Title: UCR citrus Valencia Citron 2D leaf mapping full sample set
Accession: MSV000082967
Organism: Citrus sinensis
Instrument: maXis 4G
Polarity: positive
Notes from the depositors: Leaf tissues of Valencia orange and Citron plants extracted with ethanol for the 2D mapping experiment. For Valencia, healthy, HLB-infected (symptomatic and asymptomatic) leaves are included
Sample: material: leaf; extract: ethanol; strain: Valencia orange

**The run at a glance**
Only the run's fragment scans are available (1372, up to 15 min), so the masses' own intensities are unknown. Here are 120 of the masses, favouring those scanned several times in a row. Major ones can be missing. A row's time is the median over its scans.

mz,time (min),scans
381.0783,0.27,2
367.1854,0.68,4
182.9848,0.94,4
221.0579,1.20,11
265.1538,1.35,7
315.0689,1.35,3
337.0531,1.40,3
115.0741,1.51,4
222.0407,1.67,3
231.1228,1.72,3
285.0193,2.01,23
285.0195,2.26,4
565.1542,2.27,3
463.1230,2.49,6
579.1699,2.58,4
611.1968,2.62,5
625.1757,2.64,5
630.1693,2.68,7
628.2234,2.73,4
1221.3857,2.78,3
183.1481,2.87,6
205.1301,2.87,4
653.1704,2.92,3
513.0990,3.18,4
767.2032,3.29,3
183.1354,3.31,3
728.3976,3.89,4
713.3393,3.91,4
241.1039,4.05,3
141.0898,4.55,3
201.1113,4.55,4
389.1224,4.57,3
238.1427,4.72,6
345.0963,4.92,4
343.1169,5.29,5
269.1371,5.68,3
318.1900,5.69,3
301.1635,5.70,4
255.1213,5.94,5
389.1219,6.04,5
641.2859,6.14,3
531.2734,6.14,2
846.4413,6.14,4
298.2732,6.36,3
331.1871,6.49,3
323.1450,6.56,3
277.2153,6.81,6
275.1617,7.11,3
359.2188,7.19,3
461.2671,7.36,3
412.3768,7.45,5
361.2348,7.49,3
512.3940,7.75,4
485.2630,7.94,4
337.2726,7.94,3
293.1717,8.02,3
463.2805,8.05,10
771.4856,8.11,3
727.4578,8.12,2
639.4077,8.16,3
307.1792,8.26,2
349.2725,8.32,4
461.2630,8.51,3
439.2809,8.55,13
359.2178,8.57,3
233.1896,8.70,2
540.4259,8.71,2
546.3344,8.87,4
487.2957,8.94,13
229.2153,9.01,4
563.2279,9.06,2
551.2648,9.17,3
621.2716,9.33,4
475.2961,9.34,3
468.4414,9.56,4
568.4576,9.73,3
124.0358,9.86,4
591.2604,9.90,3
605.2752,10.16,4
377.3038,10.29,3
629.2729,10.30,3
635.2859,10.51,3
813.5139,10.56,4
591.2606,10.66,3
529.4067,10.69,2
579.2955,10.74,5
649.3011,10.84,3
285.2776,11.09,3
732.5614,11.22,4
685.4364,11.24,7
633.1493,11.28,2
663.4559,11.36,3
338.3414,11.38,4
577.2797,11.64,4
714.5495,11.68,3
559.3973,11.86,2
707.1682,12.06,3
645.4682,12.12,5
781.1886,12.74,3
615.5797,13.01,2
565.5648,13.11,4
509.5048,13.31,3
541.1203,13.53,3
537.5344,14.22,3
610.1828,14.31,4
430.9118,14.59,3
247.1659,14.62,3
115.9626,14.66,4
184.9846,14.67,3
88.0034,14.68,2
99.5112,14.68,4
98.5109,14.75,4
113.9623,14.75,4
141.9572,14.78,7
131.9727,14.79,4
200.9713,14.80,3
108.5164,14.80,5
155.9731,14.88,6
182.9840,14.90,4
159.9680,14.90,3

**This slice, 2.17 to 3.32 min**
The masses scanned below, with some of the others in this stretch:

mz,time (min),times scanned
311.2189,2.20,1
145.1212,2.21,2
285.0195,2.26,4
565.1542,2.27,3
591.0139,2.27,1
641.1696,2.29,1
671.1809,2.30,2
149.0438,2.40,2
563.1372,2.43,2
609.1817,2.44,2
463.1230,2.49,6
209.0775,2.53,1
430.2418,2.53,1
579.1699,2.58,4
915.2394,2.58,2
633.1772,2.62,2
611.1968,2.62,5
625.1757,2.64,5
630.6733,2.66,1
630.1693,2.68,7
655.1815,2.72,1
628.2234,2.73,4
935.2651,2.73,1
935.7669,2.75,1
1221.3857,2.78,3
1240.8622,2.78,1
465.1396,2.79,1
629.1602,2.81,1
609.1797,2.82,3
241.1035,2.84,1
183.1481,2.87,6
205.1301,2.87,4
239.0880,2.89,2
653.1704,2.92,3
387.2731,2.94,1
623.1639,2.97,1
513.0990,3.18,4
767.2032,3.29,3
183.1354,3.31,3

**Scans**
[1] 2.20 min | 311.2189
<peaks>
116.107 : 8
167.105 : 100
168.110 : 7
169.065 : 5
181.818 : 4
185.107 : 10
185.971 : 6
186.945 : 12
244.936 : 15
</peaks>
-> Best ion formula, uncertain: C16H32NaO4+. This scan alone may not settle the call. Estimated probability 0.83.

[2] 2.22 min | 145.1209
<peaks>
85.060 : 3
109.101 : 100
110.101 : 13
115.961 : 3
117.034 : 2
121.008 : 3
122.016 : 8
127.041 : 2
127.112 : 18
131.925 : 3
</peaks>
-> C8H17O2+; most likely C8H16O2 as [M+H]+. No structure assigned. This scan alone may not settle the call. Estimated probability 0.83.
Annotated peaks: 109.101 C8H13+ loss of 2 H2O; 127.112 C8H15O+ loss of H2O

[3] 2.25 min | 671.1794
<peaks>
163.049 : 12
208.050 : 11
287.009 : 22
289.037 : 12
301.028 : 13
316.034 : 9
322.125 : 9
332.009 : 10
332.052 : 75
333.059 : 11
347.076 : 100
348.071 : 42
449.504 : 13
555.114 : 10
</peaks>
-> C29H35O18+; most likely C29H34O18 as [M+H]+. No structure assigned. Estimated probability 0.91.
Annotated peaks: 333.059 C16H13O8+; 347.076 C17H15O8+

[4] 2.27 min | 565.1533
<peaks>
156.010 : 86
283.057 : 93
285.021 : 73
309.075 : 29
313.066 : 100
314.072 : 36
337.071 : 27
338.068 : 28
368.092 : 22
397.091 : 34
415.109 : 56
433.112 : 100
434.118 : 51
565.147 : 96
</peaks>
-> Level 3: C26H28O14 | [M+H]+ | Isovitexin 2''-O-arabinoside or isomer | OC1C(CO)OC(c2c(O)cc3oc(-c4ccc(O)cc4)cc(=O)c3c2O)C(OC2OCC(O)C(O)C2O)C1O Could also be O=c1c(-c2ccc(O)cc2)coc2c(C3OC(CO)C(O)C(OC4OCC(O)C(O)C4O)C3O)c(O)cc(O)c12. (Phenylpropanoids and polyketides > Flavonoids).
Annotated peaks: 283.057 C16H11O5+; 309.075 C18H13O5+; 337.071 C19H13O6+; 397.091 C21H17O8+ loss of C5H12O6; 433.112 C21H21O10+ loss of C5H8O4

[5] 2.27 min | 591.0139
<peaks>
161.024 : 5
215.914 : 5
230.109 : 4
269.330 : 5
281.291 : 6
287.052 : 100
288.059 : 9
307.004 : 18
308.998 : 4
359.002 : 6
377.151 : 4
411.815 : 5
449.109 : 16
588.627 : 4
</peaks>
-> Composition C20H18Cl2N8NaO4S2+; not identified further. This scan alone may not settle the call. Estimated probability 0.94.

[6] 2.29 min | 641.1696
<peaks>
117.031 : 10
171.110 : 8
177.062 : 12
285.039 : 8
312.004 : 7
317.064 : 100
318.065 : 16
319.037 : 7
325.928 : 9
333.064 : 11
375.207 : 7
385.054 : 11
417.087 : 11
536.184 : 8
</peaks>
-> [M+H]+ of C28H32O17; a weak lead is Isorhamnetin-3,7-di-O-glucoside, COc1cc(-c2oc3cc(OC4OC(CO)C(O)C(O)C4O)cc(O)c3c(=O)c2OC2OC(CO)C(O)C(O)C2O)ccc1O or something close to it. Estimated probability 0.51. Likely class: Flavonoids.
Annotated peaks: 285.039 C15H9O6+; 317.064 C16H13O7+; 333.064 C9H17O13+; 385.054 C19H13O9+; 417.087 C13H21O15+

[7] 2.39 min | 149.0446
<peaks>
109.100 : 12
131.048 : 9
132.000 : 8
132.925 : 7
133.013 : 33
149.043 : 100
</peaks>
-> Best ion formula, uncertain: C5H9O5+.

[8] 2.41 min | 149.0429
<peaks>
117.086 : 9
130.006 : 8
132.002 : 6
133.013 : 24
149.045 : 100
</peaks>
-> C5H9O5+; most likely C5H8O5 as [M+H]+. No structure assigned. This scan alone may not settle the call. Estimated probability 0.75.
Structure candidates for C5H8O5 [M+H]+, most likely first: 13% Ribono-1,4-lactone, O=C1OC(CO)C(O)C1O; 87% something else
Annotated peaks: 133.013 C4H5O5+ loss of CH4; 149.045 C5H9O5+ (precursor)

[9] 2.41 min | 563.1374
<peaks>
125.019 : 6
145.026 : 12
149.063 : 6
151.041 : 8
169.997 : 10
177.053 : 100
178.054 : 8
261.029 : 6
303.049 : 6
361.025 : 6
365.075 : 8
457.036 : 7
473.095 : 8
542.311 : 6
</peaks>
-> Best ion formula, uncertain: C26H27O14+. This scan alone may not settle the call. Estimated probability 0.79.
Structure candidates for C26H26O14 [M+H]+, most likely first: 14% COc1cc(C=CC(=O)OC(C(=O)O)C(O)C(OC(=O)C=Cc2ccc(O)c(OC)c2)C(O)C(=O)O)ccc1O; 86% something else
Annotated peaks: 177.053 C10H9O3+; 303.049 C15H11O7+; 473.095 C19H21O14+ loss of C7H6

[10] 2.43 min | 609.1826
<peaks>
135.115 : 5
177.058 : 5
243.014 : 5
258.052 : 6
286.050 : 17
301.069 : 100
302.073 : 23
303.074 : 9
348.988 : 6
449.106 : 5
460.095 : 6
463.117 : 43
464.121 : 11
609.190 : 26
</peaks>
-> Composition C28H33O15+; not identified further. Estimated probability 1.00.
Structure candidates for C28H32O15 [M+H]+, most likely first: 10% Diosmin, COc1ccc(-c2cc(=O)c3c(O)cc(OC4OC(COC5OC(C)C(O)C(O)C5O)C(O)C(O)C4O)cc3o2)cc1O; 9% COc1ccc(-c2cc(=O)c3c(O)c(OC4OC(COC5OC(C)C(O)C(O)C5O)C(O)C(O)C4O)c(O)cc3o2)cc1; 6% Cc1ccc(-c2oc3cc(O)cc(O)c3c(=O)c2OC2OC(COC3OC(C)C(O)C(O)C3O)C(O)C(O)C2O)cc1O; 4% Cc1cc(O)c2c(=O)c(OC3OC(COC4OC(C)C(O)C(O)C4O)C(O)C(O)C3O)c(-c3ccc(O)c(O)c3)oc2c1; 3% Cc1cc(-c2oc3cc(O)cc(O)c3c(=O)c2OC2OC(COC3OC(C)C(O)C(O)C3O)C(O)C(O)C2O)ccc1O; 68% something else
Annotated peaks: 135.115 C10H15+; 243.014 C9H7O8+; 301.069 C16H13O6+; 449.106 C21H21O11+ loss of C7H12O4

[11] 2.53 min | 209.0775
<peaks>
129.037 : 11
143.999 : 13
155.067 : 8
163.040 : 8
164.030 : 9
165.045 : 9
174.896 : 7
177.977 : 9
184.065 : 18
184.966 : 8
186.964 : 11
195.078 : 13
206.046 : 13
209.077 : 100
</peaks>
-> Best ion formula, uncertain: C9H14NaO4+. Another ion of the same compound would help confirm this.

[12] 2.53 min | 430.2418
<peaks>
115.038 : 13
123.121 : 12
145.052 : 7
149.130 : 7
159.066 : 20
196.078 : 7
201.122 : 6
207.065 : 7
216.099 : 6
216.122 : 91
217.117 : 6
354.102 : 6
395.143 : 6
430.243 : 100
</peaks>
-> Likely COC(=O)CCC(=O)OCCN1C(C)(C)CC(OC(=O)CCC(=O)OC)CC1(C)C (C21H35NO8, [M+H]+). This scan alone may not settle the call. Estimated probability 0.73.
Structure candidates for C21H35NO8 [M+H]+, most likely first: 73% COC(=O)CCC(=O)OCCN1C(C)(C)CC(OC(=O)CCC(=O)OC)CC1(C)C; 27% something else
Annotated peaks: 115.038 C5H7O3+ from *C(=O)CCC(=O)OC; 159.066 C7H11O4+ from *CCOC(=O)CCC(=O)OC; 207.065 C11H11O4+; 216.122 C10H18NO4+; 430.243 C21H36NO8+ (precursor)

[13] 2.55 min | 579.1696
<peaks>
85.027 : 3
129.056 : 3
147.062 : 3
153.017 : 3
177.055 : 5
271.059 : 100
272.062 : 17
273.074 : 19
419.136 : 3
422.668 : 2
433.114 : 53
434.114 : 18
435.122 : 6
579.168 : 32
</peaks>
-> [M+H]+ of C27H30O14; a weak lead is Isorhoifolin, CC1OC(OCC2OC(Oc3cc(O)c4c(=O)cc(-c5ccc(O)cc5)oc4c3)C(O)C(O)C2O)C(O)C(O)C1O or something close to it. Estimated probability 0.66.
Annotated peaks: 177.055 C10H9O3+; 271.059 C15H11O5+; 273.074 C15H13O5+; 433.114 C21H21O10+ loss of C6H10O4; 579.168 C27H31O14+ (precursor)

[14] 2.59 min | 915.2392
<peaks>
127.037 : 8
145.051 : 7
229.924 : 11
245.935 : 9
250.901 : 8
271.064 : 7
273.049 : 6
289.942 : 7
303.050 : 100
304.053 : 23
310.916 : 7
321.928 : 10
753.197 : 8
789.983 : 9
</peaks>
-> Best ion formula, uncertain: C39H47O25+. Estimated probability 0.78.
Annotated peaks: 271.064 C8H15O10+; 303.050 C15H11O7+

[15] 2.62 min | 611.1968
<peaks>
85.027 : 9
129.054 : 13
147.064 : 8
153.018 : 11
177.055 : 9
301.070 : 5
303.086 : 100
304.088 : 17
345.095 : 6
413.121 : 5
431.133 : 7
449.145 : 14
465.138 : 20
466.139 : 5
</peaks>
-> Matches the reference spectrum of Hesperidin. Formula C28H34O15, ion [M+H]+, structure COc1ccc(C2CC(=O)c3c(O)cc(OC4OC(COC5OC(C)C(O)C(O)C5O)C(O)C(O)C4O)cc3O2)cc1O. Isomers are not excluded. Belongs to Phenylpropanoids and polyketides / Flavonoids.
Annotated peaks: 85.027 C4H5O2+; 129.054 C6H9O3+; 147.064 C6H11O4+; 153.018 C7H5O4+; 177.055 C10H9O3+; 303.086 C16H15O6+; 345.095 C18H17O7+; 413.121 C22H21O8+ loss of C6H14O7; 431.133 C22H23O9+ loss of C6H12O6; 449.145 C22H25O10+ loss of C6H10O5; 465.138 C22H25O11+ loss of C6H10O4

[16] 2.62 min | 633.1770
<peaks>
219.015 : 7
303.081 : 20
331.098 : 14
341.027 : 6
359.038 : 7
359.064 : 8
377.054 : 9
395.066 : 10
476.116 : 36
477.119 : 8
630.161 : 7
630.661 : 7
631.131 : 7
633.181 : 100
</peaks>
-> Appears at about the same time as scan 15, and the two masses fit one molecule, C28H34O15, as [M+H]+ there and [M+Na]+ here. So this ion is probably C28H34NaO15+.
Structure candidates for C28H34O15 [M+Na]+, most likely first: 7% Hesperidin, COc1ccc(C2CC(=O)c3c(O)cc(OC4OC(COC5OC(C)C(O)C(O)C5O)C(O)C(O)C4O)cc3O2)cc1O; 5% Clematin, COc1cc(C2CC(=O)c3c(O)cc(OC4OC(COC5OC(C)C(O)C(O)C5O)C(O)C(O)C4O)cc3O2)ccc1O; 4% Neohesperidin, COc1ccc(C2CC(=O)c3c(O)cc(OC4OC(CO)C(O)C(O)C4OC4OC(C)C(O)C(O)C4O)cc3O2)cc1O; 84% something else

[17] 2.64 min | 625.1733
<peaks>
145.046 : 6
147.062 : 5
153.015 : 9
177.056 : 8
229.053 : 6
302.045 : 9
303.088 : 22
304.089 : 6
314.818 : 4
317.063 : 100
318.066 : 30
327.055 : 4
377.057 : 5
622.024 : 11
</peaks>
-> Composition C28H33O16+; not identified further. This scan alone may not settle the call. Estimated probability 0.96.
Annotated peaks: 229.053 C6H13O9+; 317.063 C16H13O7+; 327.055 C10H15O12+; 377.057 C10H17O15+

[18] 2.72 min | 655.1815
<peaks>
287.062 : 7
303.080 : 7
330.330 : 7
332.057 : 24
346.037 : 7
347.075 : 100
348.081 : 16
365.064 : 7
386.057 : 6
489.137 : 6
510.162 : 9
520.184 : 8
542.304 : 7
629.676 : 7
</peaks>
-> Composition C29H35O17+; not identified further. This scan alone may not settle the call. Estimated probability 0.96.
Annotated peaks: 287.062 C8H15O11+; 347.075 C17H15O8+; 489.137 C24H25O11+ loss of C5H10O6

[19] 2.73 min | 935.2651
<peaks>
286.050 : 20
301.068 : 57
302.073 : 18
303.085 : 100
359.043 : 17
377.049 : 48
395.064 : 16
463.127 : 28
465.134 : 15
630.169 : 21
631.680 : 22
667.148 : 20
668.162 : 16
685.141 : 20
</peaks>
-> Best ion formula, uncertain: C39H51O26+. Estimated probability 0.83.
Structure candidates for C39H50O26 [M+H]+, most likely first: 12% COc1c(O)cc2c(=O)c(-c3ccccc3OC3OC(CO)C(O)(C4OCC(O)C(O)C4O)C(O)(OC4OC(CO)C(O)C(O)C4O)C3O)coc2c1OC1OC(CO)C(O)C(O)C1O; 88% something else
Annotated peaks: 301.068 C16H13O6+; 303.085 C16H15O6+; 359.043 C10H15O14+; 377.049 C17H13O10+; 395.064 C10H19O16+; 463.127 C15H27O16+; 667.148 C29H31O18+; 685.141 C25H33O22+

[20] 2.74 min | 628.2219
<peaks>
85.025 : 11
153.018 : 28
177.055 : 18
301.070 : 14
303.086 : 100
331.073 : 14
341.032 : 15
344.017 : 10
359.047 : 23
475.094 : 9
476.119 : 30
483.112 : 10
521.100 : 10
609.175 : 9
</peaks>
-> Composition C28H38NO15+; not identified further. Estimated probability 1.00.
Annotated peaks: 153.018 C7H5O4+; 177.055 C10H9O3+; 301.070 C16H13O6+; 303.086 C16H15O6+; 341.032 C10H13O13+; 483.112 C21H23O13+ loss of C7H15NO2

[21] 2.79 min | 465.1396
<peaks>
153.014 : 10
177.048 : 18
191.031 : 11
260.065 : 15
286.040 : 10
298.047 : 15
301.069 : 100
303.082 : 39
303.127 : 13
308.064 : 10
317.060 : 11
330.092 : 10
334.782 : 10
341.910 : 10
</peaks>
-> Best ion formula, uncertain: C22H25O11+. May be an in-source fragment. Estimated probability 0.79.
Annotated peaks: 301.069 C16H13O6+ loss of C6H12O5

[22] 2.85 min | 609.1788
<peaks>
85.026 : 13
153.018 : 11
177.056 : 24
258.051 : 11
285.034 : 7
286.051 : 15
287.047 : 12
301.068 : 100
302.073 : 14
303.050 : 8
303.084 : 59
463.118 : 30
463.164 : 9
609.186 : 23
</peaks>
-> C28H33O15+; most likely C28H32O15 as [M+H]+. No structure assigned. Estimated probability 0.85.
Structure candidates for C28H32O15 [M+H]+, most likely first: 17% Diosmin, COc1ccc(-c2cc(=O)c3c(O)cc(OC4OC(COC5OC(C)C(O)C(O)C5O)C(O)C(O)C4O)cc3o2)cc1O; 7% COc1ccc(-c2oc3cc(OC4OC(CO)C(O)C(O)C4OC4OC(C)C(O)C(O)C4O)cc(O)c3c(=O)c2O)cc1; 4% Diosmetin-7-O-neohesperidoside, COc1ccc(-c2cc(=O)c3c(O)cc(OC4OC(CO)C(O)C(O)C4OC4OC(C)C(O)C(O)C4O)cc3o2)cc1O; 72% something else
Annotated peaks: 153.018 C7H5O4+; 301.068 C16H13O6+; 303.050 C15H11O7+; 303.084 C16H15O6+; 463.118 C22H23O11+ loss of C6H10O4; 609.186 C28H33O15+ (precursor)

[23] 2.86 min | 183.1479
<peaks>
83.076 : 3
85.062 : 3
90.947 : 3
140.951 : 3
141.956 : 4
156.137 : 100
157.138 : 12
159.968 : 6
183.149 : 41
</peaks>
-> C10H19N2O+; most likely C10H18N2O as [M+H]+. No structure assigned. This scan alone may not settle the call. Estimated probability 0.88.
Annotated peaks: 156.137 C9H18NO+ loss of HCN; 183.149 C10H19N2O+ (precursor)

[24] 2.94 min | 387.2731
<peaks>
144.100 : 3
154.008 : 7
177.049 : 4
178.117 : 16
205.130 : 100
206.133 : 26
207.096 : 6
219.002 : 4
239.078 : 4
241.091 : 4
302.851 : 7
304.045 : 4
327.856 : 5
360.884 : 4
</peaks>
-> Appears at about the same time as scan 23, and the two masses fit one molecule, C10H18N2O, as [M+H]+ there and [2M+Na]+ here. So this ion is probably C20H36N4NaO2+.
Annotated peaks: 205.130 C10H18N2NaO+ loss of C10H18N2O

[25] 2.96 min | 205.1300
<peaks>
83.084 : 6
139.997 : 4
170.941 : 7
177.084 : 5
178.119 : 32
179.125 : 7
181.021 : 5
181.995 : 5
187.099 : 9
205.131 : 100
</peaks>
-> Elutes with scan 23, and together they fit one molecule, C10H18N2O, as [M+H]+ there and [M+Na]+ here. The ion is then C10H18N2NaO+.

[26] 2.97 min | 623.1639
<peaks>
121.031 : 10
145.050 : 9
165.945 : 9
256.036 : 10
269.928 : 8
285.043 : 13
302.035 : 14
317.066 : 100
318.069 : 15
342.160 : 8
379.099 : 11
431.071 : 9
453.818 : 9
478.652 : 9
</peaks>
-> C28H31O16+; most likely C28H30O16 as [M+H]+. No structure assigned. Estimated probability 0.75.
Annotated peaks: 145.050 C6H9O4+; 285.043 C8H13O11+; 317.066 C16H13O7+

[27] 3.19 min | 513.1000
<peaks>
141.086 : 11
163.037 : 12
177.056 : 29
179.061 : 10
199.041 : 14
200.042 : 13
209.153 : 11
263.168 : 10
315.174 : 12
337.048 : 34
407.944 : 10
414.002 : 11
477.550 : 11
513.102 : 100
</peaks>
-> Best ion formula, uncertain: C23H22NaO12+. This scan alone may not settle the call.

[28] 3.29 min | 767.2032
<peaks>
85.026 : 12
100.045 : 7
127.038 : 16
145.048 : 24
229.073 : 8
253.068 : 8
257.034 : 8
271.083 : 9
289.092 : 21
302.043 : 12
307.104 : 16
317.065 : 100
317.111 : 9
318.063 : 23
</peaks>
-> Best ion formula, uncertain: C34H39O20+. Estimated probability 0.79.
Annotated peaks: 127.038 C6H7O3+; 145.048 C6H9O4+; 289.092 C12H17O8+; 307.104 C12H19O9+; 317.065 C16H13O7+

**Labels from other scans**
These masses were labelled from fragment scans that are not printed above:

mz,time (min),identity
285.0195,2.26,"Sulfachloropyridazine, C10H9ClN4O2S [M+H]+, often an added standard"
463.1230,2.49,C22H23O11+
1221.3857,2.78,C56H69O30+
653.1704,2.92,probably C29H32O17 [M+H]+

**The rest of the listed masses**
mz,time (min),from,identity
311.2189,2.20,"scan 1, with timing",probably [2M+Na]+ of the molecule that gives 145.1212 (C8H16O2)
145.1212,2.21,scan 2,probably C8H16O2 [M+H]+
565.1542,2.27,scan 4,"tentatively Isovitexin 2''-O-arabinoside or an isomer, C26H28O14 [M+H]+"
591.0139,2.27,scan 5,probably C20H18Cl2N8NaO4S2+
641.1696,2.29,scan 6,"tentatively Isorhamnetin-3,7-di-O-glucoside or an isomer, C28H32O17 [M+H]+"
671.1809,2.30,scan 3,probably C29H34O18 [M+H]+
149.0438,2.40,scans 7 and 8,probably C5H8O5 [M+H]+
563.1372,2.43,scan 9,tentatively C26H27O14+
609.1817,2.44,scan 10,C28H33O15+
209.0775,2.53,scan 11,tentatively C9H14NaO4+
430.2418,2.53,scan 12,"likely COC(=O)CCC(=O)OCCN1C(C)(C)CC(OC(=O)CCC(=O)OC)CC1(C)C, C21H35NO8 [M+H]+, usually a lab contaminant"
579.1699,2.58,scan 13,"tentatively Isorhoifolin or an isomer, C27H30O14 [M+H]+"
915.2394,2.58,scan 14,tentatively C39H47O25+
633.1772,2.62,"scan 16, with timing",probably [M+Na]+ of the molecule that gives 611.1968 (putatively Hesperidin or an isomer)
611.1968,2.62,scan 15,"putatively Hesperidin or an isomer, C28H34O15 [M+H]+"
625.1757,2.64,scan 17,probably C28H33O16+
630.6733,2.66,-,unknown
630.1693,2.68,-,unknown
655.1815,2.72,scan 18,probably C29H35O17+
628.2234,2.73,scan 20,C28H38NO15+
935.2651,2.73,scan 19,tentatively C39H51O26+
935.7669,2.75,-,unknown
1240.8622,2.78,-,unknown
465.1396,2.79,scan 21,tentatively C22H25O11+
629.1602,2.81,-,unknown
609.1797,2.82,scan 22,probably C28H32O15 [M+H]+
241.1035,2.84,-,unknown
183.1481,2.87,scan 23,probably C10H18N2O [M+H]+
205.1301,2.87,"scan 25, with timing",probably [M+Na]+ of the molecule that gives 183.1481 (C10H18N2O)
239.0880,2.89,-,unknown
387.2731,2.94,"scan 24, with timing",probably [2M+Na]+ of the molecule that gives 183.1481 (C10H18N2O)
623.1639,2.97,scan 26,probably C28H30O16 [M+H]+
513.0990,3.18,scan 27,tentatively C23H22NaO12+
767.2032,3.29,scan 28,tentatively C34H39O20+
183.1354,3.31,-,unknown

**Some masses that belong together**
- At 2.21 min, 2 masses probably come from one molecule, C8H16O2: 145.1212 [M+H]+ and 311.2189 [2M+Na]+.
- At 2.62 min, 2 masses probably come from one molecule, putatively Hesperidin or an isomer (C28H34O15): 611.1968 [M+H]+ and 633.1772 [M+Na]+.
- At 2.87 min, 3 masses probably come from one molecule, C10H18N2O: 183.1481 [M+H]+, 205.1301 [M+Na]+ and 387.2731 [2M+Na]+.